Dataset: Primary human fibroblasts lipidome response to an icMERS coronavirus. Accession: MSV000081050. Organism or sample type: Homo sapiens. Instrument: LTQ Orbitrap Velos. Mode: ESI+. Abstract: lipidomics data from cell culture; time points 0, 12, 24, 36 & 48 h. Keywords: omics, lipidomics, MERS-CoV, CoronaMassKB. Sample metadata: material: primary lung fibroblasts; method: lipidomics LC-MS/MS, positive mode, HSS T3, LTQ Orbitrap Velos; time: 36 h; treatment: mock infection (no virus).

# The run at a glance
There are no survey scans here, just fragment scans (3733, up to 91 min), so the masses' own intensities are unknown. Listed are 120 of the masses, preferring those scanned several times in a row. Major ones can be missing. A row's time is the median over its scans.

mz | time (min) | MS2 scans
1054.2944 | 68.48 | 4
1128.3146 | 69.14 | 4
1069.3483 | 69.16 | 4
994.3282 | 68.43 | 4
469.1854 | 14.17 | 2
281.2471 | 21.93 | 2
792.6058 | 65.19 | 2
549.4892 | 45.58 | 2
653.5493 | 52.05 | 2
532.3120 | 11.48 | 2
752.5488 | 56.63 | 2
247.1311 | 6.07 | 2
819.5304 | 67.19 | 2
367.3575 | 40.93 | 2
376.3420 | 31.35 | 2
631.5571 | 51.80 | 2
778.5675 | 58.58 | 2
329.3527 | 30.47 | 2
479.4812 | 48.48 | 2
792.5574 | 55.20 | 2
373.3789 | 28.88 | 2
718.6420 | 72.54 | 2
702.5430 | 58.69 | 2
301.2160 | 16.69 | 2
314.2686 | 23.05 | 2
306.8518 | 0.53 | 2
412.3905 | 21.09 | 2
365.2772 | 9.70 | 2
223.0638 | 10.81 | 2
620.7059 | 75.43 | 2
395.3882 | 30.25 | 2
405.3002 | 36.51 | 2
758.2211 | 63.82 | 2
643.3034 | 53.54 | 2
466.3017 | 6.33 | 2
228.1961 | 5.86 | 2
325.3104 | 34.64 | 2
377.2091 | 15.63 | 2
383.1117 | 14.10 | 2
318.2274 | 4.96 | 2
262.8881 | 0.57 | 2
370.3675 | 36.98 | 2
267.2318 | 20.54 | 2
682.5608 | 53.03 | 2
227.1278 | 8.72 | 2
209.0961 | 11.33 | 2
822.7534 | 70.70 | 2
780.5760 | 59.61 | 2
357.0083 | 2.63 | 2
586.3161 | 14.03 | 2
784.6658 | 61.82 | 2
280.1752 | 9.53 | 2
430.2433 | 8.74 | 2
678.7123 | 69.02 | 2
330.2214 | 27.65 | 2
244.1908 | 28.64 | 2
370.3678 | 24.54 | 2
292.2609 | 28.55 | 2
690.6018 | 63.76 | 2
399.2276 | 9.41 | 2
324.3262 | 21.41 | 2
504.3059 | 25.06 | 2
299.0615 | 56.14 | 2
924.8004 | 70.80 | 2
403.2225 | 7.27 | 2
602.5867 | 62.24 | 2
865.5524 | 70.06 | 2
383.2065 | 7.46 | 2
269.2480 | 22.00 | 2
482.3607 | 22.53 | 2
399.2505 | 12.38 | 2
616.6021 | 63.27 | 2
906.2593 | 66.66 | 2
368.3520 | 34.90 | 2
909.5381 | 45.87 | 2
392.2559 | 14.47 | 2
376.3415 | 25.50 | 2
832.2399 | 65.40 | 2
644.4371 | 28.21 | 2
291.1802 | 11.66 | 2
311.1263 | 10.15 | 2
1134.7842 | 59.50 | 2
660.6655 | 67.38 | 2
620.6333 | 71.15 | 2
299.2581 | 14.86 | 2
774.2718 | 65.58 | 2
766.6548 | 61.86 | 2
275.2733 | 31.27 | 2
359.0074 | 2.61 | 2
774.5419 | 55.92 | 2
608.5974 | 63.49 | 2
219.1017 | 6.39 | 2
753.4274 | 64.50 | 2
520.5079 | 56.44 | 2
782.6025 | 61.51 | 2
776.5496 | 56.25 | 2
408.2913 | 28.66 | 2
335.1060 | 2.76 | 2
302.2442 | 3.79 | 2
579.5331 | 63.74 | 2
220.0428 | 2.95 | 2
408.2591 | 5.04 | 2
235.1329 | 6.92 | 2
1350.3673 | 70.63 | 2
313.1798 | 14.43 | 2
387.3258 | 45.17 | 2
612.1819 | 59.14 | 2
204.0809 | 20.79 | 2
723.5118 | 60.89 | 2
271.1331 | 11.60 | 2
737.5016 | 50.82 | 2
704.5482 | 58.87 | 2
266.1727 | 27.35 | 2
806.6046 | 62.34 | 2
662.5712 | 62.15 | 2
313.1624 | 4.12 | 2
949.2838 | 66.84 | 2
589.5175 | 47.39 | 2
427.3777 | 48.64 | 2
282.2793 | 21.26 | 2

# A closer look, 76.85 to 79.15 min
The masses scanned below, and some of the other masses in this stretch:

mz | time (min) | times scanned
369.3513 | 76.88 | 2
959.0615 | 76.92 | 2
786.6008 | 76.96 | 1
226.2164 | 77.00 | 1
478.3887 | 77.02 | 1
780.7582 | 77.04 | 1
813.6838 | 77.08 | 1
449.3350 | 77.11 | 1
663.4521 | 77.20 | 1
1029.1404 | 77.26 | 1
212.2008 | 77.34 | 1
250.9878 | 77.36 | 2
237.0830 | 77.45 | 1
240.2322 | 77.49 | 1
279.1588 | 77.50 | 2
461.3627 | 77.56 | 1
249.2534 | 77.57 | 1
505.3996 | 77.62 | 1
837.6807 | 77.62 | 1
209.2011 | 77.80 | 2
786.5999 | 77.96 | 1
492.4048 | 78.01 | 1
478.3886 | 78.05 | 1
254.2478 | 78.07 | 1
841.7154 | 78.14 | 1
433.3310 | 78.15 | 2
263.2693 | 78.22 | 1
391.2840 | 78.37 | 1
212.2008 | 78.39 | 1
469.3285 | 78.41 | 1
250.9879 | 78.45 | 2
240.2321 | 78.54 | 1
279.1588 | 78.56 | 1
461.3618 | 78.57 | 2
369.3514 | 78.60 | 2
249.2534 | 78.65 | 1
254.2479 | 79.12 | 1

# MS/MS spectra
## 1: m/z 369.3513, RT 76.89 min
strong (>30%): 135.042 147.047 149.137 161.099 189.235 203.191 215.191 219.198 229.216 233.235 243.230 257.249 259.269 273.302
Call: Ion formula C27H45+; adduct and structure open. This scan alone may not settle the call. Some main peaks are unassigned, so the spectrum may be mixed.

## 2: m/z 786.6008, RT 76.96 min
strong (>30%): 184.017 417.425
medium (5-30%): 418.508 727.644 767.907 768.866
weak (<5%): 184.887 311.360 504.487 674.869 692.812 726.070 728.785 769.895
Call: Ion formula probably C44H85NO8P+.

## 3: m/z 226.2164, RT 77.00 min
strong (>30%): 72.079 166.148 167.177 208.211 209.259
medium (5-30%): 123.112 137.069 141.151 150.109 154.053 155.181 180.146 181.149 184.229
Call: Ion formula probably C14H28NO+. Some main peaks are unassigned, so the spectrum may be mixed.

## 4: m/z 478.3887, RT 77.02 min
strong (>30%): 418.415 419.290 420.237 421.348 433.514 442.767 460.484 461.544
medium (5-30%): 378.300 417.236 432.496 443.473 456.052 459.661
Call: Ion formula probably C29H52NO4+. Some main peaks are unassigned, so the spectrum may be mixed.

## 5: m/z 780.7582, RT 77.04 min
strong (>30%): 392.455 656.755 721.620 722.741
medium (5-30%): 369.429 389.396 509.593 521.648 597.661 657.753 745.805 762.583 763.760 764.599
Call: Ion formula probably C53H98NO2+. Some main peaks are unassigned, so the spectrum may be mixed.

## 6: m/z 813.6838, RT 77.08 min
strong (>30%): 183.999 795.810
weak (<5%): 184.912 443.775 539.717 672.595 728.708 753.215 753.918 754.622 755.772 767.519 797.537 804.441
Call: Ion formula probably C47H94N2O6P+. This scan alone may not settle the call.

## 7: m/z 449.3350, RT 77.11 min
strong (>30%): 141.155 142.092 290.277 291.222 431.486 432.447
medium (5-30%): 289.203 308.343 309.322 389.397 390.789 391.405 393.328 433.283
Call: No annotation.

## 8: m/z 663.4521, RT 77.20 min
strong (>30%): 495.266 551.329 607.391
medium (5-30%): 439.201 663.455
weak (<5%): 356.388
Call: [M+H]+ of C42H63O4P, probably Tris(2,4-di-tert-butylphenyl)phosphate, CC(C)(C)c1ccc(OP(=O)(Oc2ccc(C(C)(C)C)cc2C(C)(C)C)Oc2ccc(C(C)(C)C)cc2C(C)(C)C)c(C(C)(C)C)c1. Class: Organic phosphoric acids and derivatives.
Possible structures for C42H63O4P [M+H]+ (probability): Tris(2,4-di-tert-butylphenyl)phosphate, CC(C)(C)c1ccc(OP(=O)(Oc2ccc(C(C)(C)C)cc2C(C)(C)C)Oc2ccc(C(C)(C)C)cc2C(C)(C)C)c(C(C)(C)C)c1 (0.80); tris(3,5-ditert-butylphenyl) phosphate, CC(C)(C)c1cc(OP(=O)(Oc2cc(C(C)(C)C)cc(C(C)(C)C)c2)Oc2cc(C(C)(C)C)cc(C(C)(C)C)c2)cc(C(C)(C)C)c1 (0.04); something else (0.16)
Assigned peaks: 663.455 = C42H64O4P+ (precursor); 607.391 = C38H56O4P+ (loss of C4H8); 551.329 = C34H48O4P+ (loss of C8H16); 495.266 = C30H40O4P+ (loss of C12H24); 439.201 = C26H32O4P+

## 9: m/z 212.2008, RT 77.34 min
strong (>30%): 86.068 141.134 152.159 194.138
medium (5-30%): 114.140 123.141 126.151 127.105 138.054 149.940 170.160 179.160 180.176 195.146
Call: Ion formula probably C13H26NO+. Some main peaks are unassigned, so the spectrum may be mixed.

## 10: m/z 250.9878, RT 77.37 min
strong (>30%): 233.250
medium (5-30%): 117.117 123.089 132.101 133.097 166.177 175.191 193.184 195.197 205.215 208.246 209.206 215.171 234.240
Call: Reads as inorganic or metal-containing ion. This scan alone may not settle the call.

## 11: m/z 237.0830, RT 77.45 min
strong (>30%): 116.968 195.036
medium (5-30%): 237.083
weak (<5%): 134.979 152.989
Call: Reads as inorganic or metal-containing ion.

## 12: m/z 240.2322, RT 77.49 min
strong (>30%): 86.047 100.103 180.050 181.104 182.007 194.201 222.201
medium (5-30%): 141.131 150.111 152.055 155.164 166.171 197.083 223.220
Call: Ion formula C15H30NO+; adduct and structure open. This scan alone may not settle the call. Some main peaks are unassigned, so the spectrum may be mixed.

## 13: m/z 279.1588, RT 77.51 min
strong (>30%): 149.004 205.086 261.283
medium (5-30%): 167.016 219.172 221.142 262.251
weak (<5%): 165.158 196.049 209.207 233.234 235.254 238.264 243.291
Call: Ion formula probably C16H23O4+.
Assigned peaks: 205.086 = C12H13O3+ (loss of C4H10O)

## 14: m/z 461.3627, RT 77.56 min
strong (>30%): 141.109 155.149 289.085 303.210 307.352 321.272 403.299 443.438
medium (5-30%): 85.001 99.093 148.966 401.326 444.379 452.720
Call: Ion formula C29H49O4+; adduct and structure open. This scan alone may not settle the call. Some main peaks are unassigned, so the spectrum may be mixed.

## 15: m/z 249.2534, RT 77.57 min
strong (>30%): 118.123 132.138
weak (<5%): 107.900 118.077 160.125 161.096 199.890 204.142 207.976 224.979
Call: Small ions: 132.138 C7H18NO+, 118.123 C6H16NO+.

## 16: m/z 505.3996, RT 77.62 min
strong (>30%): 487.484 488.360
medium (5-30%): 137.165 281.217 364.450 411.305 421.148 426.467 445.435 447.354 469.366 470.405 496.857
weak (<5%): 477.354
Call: Ion formula probably C30H53N2O4+. This scan alone may not settle the call.

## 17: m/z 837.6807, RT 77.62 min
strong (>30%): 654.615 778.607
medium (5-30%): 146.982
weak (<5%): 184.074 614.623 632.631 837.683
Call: Likely the lipid SM 42:1;O2 (C47H95N2O6P, [M+Na]+).
Assigned peaks: 837.683 = C47H95N2NaO6P+ (precursor); 778.607 = C44H86NNaO6P+ (loss of C3H9N); 654.615 = C42H81NNaO2+ (loss of C5H14NO4P); 146.982 = C2H5NaO4P+

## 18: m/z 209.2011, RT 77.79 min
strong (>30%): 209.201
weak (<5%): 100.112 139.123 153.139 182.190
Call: Ion C13H25N2+, likely [M+H]+ of C13H24N2; structure open.
Assigned peaks: 209.201 = C13H25N2+ (precursor); 182.190 = C12H24N+ (loss of HCN); 153.139 = C9H17N2+ (loss of C4H8); 139.123 = C8H15N2+ (loss of C5H10); 100.112 = C6H14N+ (loss of C7H11N)

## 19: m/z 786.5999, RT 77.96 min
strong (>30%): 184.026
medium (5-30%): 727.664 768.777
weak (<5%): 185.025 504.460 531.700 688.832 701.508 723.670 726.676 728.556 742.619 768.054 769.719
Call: Ion formula probably C44H85NO8P+.

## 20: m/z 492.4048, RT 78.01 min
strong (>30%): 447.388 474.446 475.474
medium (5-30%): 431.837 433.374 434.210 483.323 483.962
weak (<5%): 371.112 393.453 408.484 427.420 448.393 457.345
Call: Ion formula probably C30H54NO4+. This scan alone may not settle the call. Some main peaks are unassigned, so the spectrum may be mixed.

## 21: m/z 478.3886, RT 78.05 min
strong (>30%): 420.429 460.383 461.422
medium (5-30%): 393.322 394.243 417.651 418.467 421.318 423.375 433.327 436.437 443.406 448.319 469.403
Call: Ion formula probably C29H52NO4+.

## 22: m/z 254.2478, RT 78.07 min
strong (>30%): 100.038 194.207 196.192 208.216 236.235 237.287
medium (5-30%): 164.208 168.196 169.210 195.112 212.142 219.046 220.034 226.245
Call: Ion formula probably C16H32NO+. Some main peaks are unassigned, so the spectrum may be mixed.

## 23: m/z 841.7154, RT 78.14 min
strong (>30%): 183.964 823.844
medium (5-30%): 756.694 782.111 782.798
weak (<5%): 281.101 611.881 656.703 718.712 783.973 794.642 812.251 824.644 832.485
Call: Ion formula probably C49H98N2O6P+. This scan alone may not settle the call. Some main peaks are unassigned, so the spectrum may be mixed.

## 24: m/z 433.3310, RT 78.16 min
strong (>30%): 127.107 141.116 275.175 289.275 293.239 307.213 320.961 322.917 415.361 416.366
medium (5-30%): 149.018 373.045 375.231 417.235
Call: Ion formula probably C27H45O4+. Some main peaks are unassigned, so the spectrum may be mixed.

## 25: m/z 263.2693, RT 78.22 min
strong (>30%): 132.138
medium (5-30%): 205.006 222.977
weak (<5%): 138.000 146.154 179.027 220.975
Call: Ion formula probably C14H35N2O2+.
Assigned peaks: 132.138 = C7H18NO+ (loss of C7H17NO)

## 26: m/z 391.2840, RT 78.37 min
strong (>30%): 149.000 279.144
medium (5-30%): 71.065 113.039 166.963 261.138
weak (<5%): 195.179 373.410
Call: Ion formula probably C24H39O4+. This scan alone may not settle the call. Some main peaks are unassigned, so the spectrum may be mixed.

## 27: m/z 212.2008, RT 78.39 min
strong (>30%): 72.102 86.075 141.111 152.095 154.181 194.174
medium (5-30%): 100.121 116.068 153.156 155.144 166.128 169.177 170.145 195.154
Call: Ion formula probably C13H26NO+. Some main peaks are unassigned, so the spectrum may be mixed.

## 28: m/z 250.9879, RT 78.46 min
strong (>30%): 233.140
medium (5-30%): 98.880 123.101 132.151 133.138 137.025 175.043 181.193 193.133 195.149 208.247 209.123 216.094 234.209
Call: Reads as inorganic or metal-containing ion. This scan alone may not settle the call.

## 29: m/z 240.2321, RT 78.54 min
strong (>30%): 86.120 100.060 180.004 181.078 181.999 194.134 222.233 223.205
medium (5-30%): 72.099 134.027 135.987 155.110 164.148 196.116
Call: Ion formula probably C15H30NO+. Some main peaks are unassigned, so the spectrum may be mixed.

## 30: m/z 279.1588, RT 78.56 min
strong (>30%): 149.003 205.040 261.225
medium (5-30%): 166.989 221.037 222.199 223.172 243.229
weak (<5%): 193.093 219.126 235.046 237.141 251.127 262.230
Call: Ion formula C16H23O4+; adduct and structure open. This scan alone may not settle the call. Some main peaks are unassigned, so the spectrum may be mixed.

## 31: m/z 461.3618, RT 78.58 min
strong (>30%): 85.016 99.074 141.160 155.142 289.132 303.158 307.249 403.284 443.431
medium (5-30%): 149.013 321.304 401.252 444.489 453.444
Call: Ion formula probably C29H49O4+. Some main peaks are unassigned, so the spectrum may be mixed.

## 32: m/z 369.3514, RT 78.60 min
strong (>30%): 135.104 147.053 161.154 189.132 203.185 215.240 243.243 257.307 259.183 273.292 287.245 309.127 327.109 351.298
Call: Ion formula C27H45+; adduct and structure open. This scan alone may not settle the call. Some main peaks are unassigned, so the spectrum may be mixed.

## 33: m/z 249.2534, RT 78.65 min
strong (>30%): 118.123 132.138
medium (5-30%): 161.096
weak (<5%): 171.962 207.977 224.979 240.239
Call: Small ions: 132.138 C7H18NO+, 118.123 C6H16NO+.

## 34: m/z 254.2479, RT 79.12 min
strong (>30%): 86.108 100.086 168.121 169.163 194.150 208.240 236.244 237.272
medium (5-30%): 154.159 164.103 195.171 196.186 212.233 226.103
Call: Small ions: 154.159 C10H20N+.

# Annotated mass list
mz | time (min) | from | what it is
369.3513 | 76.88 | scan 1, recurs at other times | probably C27H45+ (the spectrum may be mixed) (perhaps background, or a peak's tail)
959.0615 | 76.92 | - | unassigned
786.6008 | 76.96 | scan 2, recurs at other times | tentatively C44H85NO8P+ (perhaps background, or a peak's tail)
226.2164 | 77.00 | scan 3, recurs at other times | tentatively C14H28NO+ (the spectrum may be mixed) (perhaps background, or a peak's tail)
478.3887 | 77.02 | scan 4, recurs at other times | tentatively C29H52NO4+ (the spectrum may be mixed) (perhaps background, or a peak's tail)
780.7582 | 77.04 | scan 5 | tentatively C53H98NO2+ (the spectrum may be mixed)
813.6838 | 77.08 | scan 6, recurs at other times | tentatively C47H94N2O6P+ (perhaps background, or a peak's tail)
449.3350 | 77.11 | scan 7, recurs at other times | unassigned (perhaps background, or a peak's tail)
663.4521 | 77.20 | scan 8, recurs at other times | likely Tris(2,4-di-tert-butylphenyl)phosphate, C42H63O4P [M+H]+, usually a lab contaminant (perhaps background, or a peak's tail)
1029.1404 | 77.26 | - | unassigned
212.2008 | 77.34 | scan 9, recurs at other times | tentatively C13H26NO+ (the spectrum may be mixed) (perhaps background, or a peak's tail)
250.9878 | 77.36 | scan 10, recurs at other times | probably an inorganic or metal-containing ion (perhaps background, or a peak's tail)
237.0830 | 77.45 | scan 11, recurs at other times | probably an inorganic or metal-containing ion (perhaps background, or a peak's tail)
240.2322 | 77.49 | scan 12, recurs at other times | probably C15H30NO+ (the spectrum may be mixed) (perhaps background, or a peak's tail)
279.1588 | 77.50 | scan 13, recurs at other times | tentatively C16H23O4+ (perhaps background, or a peak's tail)
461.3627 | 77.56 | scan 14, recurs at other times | probably C29H49O4+ (the spectrum may be mixed) (perhaps background, or a peak's tail)
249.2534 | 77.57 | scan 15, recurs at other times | unassigned (perhaps background, or a peak's tail)
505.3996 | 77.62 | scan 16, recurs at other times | tentatively C30H53N2O4+ (perhaps background, or a peak's tail)
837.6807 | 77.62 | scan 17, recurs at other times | likely SM 42:1;O2, C47H95N2O6P [M+Na]+ (perhaps background, or a peak's tail)
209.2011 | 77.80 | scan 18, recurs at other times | probably C13H24N2 [M+H]+ (perhaps background, or a peak's tail)
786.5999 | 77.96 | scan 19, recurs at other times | tentatively C44H85NO8P+ (perhaps background, or a peak's tail)
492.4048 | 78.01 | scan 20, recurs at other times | tentatively C30H54NO4+ (the spectrum may be mixed) (perhaps background, or a peak's tail)
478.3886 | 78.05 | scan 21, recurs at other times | tentatively C29H52NO4+ (perhaps background, or a peak's tail)
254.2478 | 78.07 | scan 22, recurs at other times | tentatively C16H32NO+ (the spectrum may be mixed) (perhaps background, or a peak's tail)
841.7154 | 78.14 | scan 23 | tentatively C49H98N2O6P+ (the spectrum may be mixed)
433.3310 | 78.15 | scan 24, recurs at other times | tentatively C27H45O4+ (the spectrum may be mixed) (perhaps background, or a peak's tail)
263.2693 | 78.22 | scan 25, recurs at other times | tentatively C14H35N2O2+ (perhaps background, or a peak's tail)
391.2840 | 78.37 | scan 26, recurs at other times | tentatively C24H39O4+ (the spectrum may be mixed) (perhaps background, or a peak's tail)
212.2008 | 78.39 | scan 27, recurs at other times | tentatively C13H26NO+ (the spectrum may be mixed) (perhaps background, or a peak's tail)
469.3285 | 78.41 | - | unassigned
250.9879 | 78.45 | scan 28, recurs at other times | probably an inorganic or metal-containing ion (perhaps background, or a peak's tail)
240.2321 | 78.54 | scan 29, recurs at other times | tentatively C15H30NO+ (the spectrum may be mixed) (perhaps background, or a peak's tail)
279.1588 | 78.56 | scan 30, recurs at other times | probably C16H23O4+ (the spectrum may be mixed) (perhaps background, or a peak's tail)
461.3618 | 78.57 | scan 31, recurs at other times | tentatively C29H49O4+ (the spectrum may be mixed) (perhaps background, or a peak's tail)
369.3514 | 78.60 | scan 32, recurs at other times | probably C27H45+ (the spectrum may be mixed) (perhaps background, or a peak's tail)
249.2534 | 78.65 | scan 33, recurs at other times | unassigned (perhaps background, or a peak's tail)
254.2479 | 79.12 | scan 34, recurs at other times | unassigned (perhaps background, or a peak's tail)